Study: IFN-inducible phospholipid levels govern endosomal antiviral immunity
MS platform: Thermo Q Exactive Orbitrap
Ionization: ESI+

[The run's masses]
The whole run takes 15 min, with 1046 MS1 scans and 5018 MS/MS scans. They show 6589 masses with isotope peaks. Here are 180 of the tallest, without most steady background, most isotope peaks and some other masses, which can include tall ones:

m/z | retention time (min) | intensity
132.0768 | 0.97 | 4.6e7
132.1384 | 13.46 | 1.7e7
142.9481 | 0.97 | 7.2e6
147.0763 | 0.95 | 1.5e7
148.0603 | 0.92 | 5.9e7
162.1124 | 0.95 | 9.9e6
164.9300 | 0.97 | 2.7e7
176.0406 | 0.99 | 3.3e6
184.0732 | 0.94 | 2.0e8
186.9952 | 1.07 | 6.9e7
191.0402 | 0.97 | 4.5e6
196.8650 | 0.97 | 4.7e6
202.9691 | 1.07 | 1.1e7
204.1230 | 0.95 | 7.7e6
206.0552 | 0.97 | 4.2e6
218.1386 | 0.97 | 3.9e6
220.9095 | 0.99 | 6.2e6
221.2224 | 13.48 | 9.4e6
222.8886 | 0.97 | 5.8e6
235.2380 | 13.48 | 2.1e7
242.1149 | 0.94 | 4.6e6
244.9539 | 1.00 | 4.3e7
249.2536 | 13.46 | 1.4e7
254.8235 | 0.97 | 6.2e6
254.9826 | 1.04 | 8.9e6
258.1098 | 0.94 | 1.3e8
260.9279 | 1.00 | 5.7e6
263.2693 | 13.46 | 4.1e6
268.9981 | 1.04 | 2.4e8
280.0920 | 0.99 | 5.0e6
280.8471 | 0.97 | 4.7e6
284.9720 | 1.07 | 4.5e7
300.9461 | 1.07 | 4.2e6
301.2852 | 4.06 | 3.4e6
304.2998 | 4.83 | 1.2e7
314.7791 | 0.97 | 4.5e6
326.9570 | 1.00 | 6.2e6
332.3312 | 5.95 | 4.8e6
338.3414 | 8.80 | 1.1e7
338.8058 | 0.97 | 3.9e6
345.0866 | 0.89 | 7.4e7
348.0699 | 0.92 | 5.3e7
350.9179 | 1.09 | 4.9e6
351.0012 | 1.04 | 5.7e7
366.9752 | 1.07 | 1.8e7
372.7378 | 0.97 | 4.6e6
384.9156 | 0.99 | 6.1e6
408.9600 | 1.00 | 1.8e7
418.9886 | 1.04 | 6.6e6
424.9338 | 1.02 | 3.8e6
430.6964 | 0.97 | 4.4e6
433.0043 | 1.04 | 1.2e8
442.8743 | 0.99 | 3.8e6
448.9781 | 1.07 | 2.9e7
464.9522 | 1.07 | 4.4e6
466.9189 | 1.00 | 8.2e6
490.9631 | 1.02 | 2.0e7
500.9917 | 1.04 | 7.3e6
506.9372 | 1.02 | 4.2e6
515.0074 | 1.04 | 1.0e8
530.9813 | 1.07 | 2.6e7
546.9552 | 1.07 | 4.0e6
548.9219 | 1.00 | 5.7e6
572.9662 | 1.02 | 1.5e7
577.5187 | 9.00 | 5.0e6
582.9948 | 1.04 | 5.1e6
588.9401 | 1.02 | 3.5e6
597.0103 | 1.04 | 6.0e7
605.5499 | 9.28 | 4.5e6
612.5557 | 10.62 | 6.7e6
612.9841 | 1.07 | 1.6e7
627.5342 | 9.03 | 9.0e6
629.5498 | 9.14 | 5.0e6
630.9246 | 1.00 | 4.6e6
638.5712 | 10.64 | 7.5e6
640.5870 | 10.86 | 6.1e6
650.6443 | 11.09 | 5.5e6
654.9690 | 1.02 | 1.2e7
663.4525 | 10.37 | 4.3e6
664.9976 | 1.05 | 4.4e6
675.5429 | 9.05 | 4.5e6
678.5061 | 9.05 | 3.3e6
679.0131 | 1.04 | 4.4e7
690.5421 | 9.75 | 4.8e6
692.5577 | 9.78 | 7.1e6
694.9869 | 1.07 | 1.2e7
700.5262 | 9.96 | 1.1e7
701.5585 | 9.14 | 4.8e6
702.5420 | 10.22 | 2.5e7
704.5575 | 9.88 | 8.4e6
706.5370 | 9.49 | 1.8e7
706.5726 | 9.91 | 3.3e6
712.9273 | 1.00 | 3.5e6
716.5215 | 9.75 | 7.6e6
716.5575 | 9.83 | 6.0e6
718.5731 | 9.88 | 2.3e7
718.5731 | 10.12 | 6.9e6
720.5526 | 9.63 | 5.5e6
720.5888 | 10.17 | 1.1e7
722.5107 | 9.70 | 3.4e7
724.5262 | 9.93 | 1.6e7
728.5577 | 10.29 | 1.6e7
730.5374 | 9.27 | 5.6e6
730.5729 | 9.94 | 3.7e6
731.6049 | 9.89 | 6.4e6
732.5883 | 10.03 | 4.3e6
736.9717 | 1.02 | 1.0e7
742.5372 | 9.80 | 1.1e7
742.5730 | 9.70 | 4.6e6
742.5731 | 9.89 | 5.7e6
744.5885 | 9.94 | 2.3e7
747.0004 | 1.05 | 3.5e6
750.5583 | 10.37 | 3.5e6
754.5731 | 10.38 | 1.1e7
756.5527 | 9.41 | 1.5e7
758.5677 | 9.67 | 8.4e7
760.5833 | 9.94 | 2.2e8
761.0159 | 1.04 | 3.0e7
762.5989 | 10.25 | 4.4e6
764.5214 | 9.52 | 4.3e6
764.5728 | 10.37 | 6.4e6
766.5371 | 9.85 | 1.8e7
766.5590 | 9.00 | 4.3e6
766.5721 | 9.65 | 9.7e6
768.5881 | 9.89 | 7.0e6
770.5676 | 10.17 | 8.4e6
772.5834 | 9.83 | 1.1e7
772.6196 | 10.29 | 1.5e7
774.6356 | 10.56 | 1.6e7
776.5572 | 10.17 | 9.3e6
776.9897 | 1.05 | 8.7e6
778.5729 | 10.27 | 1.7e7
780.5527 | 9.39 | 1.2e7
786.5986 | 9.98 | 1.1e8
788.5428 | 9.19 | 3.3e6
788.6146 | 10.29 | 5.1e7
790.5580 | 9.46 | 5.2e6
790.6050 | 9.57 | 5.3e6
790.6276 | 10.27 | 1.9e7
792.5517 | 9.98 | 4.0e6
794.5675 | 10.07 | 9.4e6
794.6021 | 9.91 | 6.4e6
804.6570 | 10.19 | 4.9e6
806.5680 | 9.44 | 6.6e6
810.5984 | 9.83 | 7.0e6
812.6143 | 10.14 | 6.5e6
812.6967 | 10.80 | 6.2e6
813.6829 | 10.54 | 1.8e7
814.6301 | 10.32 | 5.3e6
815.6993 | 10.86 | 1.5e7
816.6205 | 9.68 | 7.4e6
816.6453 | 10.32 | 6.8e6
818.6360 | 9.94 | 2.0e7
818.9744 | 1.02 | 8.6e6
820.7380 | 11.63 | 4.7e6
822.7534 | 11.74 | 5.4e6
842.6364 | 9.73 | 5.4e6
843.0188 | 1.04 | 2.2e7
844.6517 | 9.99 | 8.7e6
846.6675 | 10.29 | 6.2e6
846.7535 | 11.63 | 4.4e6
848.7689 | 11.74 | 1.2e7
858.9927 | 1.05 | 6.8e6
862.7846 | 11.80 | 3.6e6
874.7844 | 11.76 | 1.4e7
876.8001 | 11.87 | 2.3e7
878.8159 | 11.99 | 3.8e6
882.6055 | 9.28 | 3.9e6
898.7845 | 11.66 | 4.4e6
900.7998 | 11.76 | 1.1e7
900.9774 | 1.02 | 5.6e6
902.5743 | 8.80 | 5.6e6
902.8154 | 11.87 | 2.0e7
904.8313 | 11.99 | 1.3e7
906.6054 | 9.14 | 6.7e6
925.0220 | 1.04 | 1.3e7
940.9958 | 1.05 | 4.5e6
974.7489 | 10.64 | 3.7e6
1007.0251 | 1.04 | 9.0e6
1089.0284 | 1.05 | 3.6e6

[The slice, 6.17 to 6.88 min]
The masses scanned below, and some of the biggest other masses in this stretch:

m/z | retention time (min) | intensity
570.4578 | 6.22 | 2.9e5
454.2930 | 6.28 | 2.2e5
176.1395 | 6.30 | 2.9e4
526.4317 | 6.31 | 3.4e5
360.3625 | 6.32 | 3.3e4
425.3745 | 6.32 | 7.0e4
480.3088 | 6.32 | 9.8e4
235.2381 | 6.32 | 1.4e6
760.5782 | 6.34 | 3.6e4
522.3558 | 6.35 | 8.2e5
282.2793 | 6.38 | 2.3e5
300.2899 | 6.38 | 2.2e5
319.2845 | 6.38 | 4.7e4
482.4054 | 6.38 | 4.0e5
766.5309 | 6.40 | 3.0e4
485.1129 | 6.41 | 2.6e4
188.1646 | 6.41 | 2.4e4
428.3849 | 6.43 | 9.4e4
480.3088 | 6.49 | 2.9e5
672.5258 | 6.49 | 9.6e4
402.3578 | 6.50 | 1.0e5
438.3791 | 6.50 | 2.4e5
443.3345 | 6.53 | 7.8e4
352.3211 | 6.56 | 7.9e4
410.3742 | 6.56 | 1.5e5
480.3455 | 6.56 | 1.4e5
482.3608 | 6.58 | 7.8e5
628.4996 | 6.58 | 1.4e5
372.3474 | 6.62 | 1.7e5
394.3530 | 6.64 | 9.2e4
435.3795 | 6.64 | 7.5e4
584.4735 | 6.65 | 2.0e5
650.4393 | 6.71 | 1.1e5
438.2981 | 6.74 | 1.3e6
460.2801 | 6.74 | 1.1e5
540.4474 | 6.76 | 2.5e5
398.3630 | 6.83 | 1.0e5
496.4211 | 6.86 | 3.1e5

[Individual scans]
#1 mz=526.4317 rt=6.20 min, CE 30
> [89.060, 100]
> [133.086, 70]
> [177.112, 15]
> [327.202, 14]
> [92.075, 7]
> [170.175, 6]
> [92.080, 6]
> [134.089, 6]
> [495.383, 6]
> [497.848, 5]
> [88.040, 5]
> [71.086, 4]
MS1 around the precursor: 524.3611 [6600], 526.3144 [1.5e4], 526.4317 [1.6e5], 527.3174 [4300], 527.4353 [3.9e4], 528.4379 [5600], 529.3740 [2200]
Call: Ion C27H60NO8+, likely [M+NH4]+ of C27H56O8; structure open. (p = 0.96). Likely class: Organooxygen compounds.
Peaks: m/z 327.202 C14H31O8+ | m/z 71.086 C5H11+
Structure candidates for C27H56O8 [M+NH4]+, most likely first: CCCCCCCCCCCCCOCCOCCOCCOCCOCCOCCOCCO, p=19% | CCCCCCCCCCCC(C)OCCOCCOCCOCCOCCOCCOCCO (in silico), p=10% | something else, p=71%

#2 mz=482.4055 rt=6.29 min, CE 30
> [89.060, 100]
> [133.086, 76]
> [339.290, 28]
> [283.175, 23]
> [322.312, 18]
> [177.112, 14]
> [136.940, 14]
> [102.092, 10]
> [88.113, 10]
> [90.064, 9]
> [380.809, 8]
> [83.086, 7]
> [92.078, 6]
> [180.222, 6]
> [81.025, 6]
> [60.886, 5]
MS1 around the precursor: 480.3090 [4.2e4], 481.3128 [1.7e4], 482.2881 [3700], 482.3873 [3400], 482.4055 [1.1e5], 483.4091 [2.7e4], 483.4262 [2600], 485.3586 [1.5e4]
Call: Ion C25H56NO7+, likely [M+NH4]+ of C25H52O7; structure open. (p = 0.89). Likely class: Organooxygen compounds.
Peaks: m/z 283.175 C12H27O7+ | m/z 83.086 C6H11+
Structure candidates for C25H52O7 [M+NH4]+, most likely first: CCCCCCCCCCCCCOCCOCCOCCOCCOCCOCCO, p=28% | CCCCCCCCCCCC(C)OCCOCCOCCOCCOCCOCCO (in silico), p=6% | something else, p=66%

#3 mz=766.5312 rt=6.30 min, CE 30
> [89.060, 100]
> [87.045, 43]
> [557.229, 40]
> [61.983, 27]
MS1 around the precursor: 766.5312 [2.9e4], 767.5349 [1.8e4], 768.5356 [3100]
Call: Tentative composition C39H76NO13+. This scan alone may not settle the call. (p = 0.72).
Peaks: m/z 89.060 C4H9O2+ | m/z 87.045 C4H7O2+
Structure candidates for C39H72O13 [M+NH4]+, most likely first: CCCCCCCCCc1ccc(OCCOCCOCCOCCOCCOCCOCCOCCOCCOCCOCCOCCO)cc1, p=29% | something else, p=71%

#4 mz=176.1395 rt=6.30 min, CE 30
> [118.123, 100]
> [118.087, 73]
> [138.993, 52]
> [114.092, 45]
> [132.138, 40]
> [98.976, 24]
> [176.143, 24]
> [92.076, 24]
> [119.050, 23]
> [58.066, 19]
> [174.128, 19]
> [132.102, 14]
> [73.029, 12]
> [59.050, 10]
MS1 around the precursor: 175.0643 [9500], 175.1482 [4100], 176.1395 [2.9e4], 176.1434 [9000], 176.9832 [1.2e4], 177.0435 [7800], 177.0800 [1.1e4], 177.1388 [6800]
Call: Fragments with one fitting formula: 132.138 C7H18NO+, 132.102 C6H14NO2+, 118.123 C6H16NO+, 118.087 C5H12NO2+, 114.092 C6H12NO+, 73.029 C3H5O2+, 59.050 C3H7O+, 58.066 C3H8N+.

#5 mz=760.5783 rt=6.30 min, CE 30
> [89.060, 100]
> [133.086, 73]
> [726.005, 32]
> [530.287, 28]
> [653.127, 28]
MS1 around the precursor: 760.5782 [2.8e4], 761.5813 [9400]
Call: Tentatively CCCCCCCCCCCCCCOCCOCCOCCOCCOCCOCCOCCOCCOCCOCCOCCOCCO or a related isomer (C38H78O13, [M+NH4]+). (p = 0.51).
Peaks: m/z 133.086 C6H13O3+ | m/z 89.060 C4H9O2+
Structure candidates for C38H78O13 [M+NH4]+, most likely first: CCCCCCCCCCCCCCOCCOCCOCCOCCOCCOCCOCCOCCOCCOCCOCCOCCO, p=28% | CCCCCCCCOCCOCCOCCOCCOCCOCCOCCOCCOCCOCCOCCOCCOCCCCCC, p=5% | CCCCCCCOCCOCCOCCOCCOCCOCCOCCOCCOCCOCCOCCOCCOCCCCCCC, p=5% | CCCCCCCCCCOCCOCCOCCOCCOCCOCCOCCOCCOCCOCCOCCOCCOCCCC, p=3% | something else, p=59%

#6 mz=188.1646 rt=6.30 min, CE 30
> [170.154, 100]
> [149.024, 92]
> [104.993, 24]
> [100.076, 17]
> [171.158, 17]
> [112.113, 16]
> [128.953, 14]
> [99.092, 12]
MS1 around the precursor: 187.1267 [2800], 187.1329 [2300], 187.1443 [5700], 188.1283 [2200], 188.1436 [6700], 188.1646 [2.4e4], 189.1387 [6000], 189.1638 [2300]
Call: The ion is C10H22NO2+. This scan alone may not settle the call.

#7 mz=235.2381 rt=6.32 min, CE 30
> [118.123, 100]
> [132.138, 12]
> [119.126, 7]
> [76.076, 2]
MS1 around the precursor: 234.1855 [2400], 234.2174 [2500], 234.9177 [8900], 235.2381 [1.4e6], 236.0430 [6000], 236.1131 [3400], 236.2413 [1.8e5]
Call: Tentative composition C12H31N2O2+. This spectrum alone may not be enough to confirm it. (p = 0.67).
Peaks: m/z 132.138 C7H18NO+ | m/z 118.123 C6H16NO+

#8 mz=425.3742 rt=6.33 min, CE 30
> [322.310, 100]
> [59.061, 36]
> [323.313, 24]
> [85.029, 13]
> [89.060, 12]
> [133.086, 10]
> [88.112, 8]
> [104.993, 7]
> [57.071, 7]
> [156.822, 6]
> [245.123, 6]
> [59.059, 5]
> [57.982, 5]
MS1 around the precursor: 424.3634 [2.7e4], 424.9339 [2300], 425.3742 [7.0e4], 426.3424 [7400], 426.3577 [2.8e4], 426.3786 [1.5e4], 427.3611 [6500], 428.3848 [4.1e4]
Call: Ion C25H49N2O3+, likely [M+H]+ of C25H48N2O3; structure open.

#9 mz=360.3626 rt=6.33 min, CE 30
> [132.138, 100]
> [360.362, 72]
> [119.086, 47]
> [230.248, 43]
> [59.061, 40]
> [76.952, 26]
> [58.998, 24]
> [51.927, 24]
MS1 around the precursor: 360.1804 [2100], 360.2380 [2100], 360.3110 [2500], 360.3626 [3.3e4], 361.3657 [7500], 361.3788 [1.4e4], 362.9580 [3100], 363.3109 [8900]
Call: Fragments with one fitting formula: 132.138 C7H18NO+, 119.086 C9H11+, 59.061 C2H7N2+.

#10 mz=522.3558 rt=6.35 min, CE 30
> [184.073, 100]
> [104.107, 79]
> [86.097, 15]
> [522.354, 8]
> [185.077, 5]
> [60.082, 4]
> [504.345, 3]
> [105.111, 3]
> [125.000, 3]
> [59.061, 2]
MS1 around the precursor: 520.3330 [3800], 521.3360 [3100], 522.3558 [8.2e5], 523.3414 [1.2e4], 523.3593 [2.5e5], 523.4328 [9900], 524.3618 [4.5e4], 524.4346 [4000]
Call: Fragments are those of a lysophosphatidylcholine. Mass fits LPC 18:1, C26H52NO7P, as [M+H]+.
Peaks: m/z 522.354 precursor | m/z 184.073 C5H15NO4P+ | m/z 104.107 C5H14NO+ | m/z 86.097 C5H12N+

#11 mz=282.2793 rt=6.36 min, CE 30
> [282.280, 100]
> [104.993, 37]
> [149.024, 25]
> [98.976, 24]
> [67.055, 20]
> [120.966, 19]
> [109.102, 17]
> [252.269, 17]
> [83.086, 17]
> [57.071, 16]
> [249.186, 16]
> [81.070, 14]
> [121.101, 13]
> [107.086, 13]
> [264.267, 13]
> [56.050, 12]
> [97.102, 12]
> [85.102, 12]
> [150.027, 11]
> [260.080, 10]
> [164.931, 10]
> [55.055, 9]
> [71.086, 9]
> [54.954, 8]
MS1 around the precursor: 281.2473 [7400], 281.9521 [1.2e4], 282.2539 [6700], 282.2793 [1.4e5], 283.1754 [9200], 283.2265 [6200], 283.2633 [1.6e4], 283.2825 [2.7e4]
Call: The ion is C18H36NO+. (p = 0.94).
Peaks: m/z 282.280 precursor | m/z 252.269 C17H34N+ (loss of CH2O) | m/z 121.101 C9H13+ | m/z 109.102 C8H13+ | m/z 107.086 C8H11+ | m/z 97.102 C7H13+ | m/z 85.102 C6H13+ | m/z 83.086 C6H11+ | m/z 81.070 C6H9+ | m/z 71.086 C5H11+ | m/z 67.055 C5H7+ | m/z 57.071 C4H9+ | m/z 56.050 C3H6N+ | m/z 55.055 C4H7+

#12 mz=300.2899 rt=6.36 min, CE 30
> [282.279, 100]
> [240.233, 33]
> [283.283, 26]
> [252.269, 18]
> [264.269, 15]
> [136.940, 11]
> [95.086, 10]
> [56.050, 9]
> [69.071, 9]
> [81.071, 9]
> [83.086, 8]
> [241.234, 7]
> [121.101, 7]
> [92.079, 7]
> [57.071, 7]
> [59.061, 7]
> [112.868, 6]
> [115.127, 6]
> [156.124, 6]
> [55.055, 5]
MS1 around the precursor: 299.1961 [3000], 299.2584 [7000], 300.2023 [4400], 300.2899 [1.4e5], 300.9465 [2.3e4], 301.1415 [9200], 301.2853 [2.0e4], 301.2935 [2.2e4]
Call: Ion C18H38NO2+, likely [M+H]+ of C18H37NO2; structure open. (p = 0.77).
Peaks: m/z 282.279 C18H36NO+ (loss of H2O) | m/z 264.269 C18H34N+ (loss of 2 H2O) | m/z 252.269 C17H34N+ (loss of CH4O2) | m/z 240.233 C15H30NO+ (loss of C3H8O) | m/z 121.101 C9H13+ | m/z 95.086 C7H11+ | m/z 83.086 C6H11+ | m/z 81.071 C6H9+ | m/z 69.071 C5H9+ | m/z 57.071 C4H9+ | m/z 56.050 C3H6N+ | m/z 55.055 C4H7+

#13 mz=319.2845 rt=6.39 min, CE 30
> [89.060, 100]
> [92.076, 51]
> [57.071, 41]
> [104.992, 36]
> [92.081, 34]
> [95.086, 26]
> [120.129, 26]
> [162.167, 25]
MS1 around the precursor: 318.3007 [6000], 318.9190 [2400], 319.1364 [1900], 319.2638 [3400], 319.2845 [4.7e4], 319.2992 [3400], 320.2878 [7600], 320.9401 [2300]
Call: Tentative composition C18H39O4+. Some main peaks are unassigned, so the spectrum may be mixed.

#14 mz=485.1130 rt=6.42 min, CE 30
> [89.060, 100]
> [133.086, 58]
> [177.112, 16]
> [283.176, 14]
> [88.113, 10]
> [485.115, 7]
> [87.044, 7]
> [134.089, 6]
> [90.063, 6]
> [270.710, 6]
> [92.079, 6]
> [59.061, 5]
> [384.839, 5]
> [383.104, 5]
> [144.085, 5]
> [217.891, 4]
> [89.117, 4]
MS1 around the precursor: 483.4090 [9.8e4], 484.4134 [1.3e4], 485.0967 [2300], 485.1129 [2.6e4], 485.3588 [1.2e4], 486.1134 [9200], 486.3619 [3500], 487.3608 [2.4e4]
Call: Fragments with one fitting formula: 89.060 C4H9O2+, 88.113 C5H14N+, 87.044 C4H7O2+, 59.061 C2H7N2+. The spectrum may be mixed.

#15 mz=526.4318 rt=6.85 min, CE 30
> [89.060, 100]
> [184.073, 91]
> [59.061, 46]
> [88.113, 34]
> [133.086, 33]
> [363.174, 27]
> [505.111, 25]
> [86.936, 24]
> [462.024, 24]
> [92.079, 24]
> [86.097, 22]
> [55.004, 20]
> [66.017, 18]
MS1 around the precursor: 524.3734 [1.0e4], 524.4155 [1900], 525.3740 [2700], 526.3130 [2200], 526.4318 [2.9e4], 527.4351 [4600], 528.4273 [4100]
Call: Fragments with one fitting formula: 89.060 C4H9O2+, 88.113 C5H14N+, 86.097 C5H12N+, 59.061 C2H7N2+.

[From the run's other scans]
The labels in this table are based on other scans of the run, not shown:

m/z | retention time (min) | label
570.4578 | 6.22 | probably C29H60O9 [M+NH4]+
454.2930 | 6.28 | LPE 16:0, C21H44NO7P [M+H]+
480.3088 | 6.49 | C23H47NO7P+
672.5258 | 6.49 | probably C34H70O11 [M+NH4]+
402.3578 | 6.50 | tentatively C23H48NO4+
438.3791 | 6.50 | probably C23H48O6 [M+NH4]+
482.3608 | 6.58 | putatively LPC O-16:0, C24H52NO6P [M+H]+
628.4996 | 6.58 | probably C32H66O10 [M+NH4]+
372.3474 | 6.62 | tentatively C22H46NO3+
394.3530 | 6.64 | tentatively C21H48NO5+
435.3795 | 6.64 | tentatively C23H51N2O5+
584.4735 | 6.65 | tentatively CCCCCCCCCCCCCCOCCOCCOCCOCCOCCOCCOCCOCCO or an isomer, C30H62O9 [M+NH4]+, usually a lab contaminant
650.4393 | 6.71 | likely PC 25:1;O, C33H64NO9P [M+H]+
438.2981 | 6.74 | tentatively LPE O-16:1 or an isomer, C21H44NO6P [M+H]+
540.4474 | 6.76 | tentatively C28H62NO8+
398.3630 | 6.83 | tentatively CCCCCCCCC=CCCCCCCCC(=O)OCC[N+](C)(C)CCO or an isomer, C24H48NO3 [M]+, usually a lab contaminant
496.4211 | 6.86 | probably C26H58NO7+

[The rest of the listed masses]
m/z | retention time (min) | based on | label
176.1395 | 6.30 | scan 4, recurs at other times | not assigned (perhaps background, or a peak's tail)
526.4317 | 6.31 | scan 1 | probably C27H56O8 [M+NH4]+
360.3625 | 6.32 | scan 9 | not assigned
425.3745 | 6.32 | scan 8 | probably C25H48N2O3 [M+H]+
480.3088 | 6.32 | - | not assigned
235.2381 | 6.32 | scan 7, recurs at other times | tentatively C12H31N2O2+ (perhaps background, or a peak's tail)
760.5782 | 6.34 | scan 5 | tentatively CCCCCCCCCCCCCCOCCOCCOCCOCCOCCOCCOCCOCCOCCOCCOCCOCCO or an isomer, C38H78O13 [M+NH4]+, usually a lab contaminant
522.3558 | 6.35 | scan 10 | LPC 18:1, C26H52NO7P [M+H]+
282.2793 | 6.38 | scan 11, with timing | C18H36NO+, probably an in-source fragment of the molecule that gives 300.2899 (C18H37NO2)
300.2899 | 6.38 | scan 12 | probably C18H37NO2 [M+H]+
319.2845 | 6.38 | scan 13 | tentatively C18H39O4+ (the spectrum may be mixed)
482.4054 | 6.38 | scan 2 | probably C25H52O7 [M+NH4]+
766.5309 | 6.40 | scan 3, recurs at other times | tentatively C39H76NO13+ (perhaps background, or a peak's tail)
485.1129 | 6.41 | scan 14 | not assigned
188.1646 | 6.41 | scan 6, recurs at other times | probably C10H22NO2+ (perhaps background, or a peak's tail)
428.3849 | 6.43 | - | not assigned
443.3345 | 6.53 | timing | probably [M+Na]+ of the molecule that gives 438.3791 (C23H48O6)
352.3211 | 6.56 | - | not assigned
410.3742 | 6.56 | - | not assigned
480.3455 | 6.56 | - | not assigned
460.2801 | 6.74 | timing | probably [M+Na]+ of the molecule that gives 438.2981 (tentatively LPE O-16:1 or an isomer)

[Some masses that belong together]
- At 6.38 min, 2 masses probably come from one molecule, C18H37NO2: 300.2899 [M+H]+ and 282.2793 fragment.
- At 6.50 min, 2 masses probably come from one molecule, C23H48O6: 438.3791 [M+NH4]+ and 443.3345 [M+Na]+.
- At 6.74 min, 2 masses probably come from one molecule, tentatively LPE O-16:1 or an isomer (C21H44NO6P): 438.2981 [M+H]+ and 460.2801 [M+Na]+.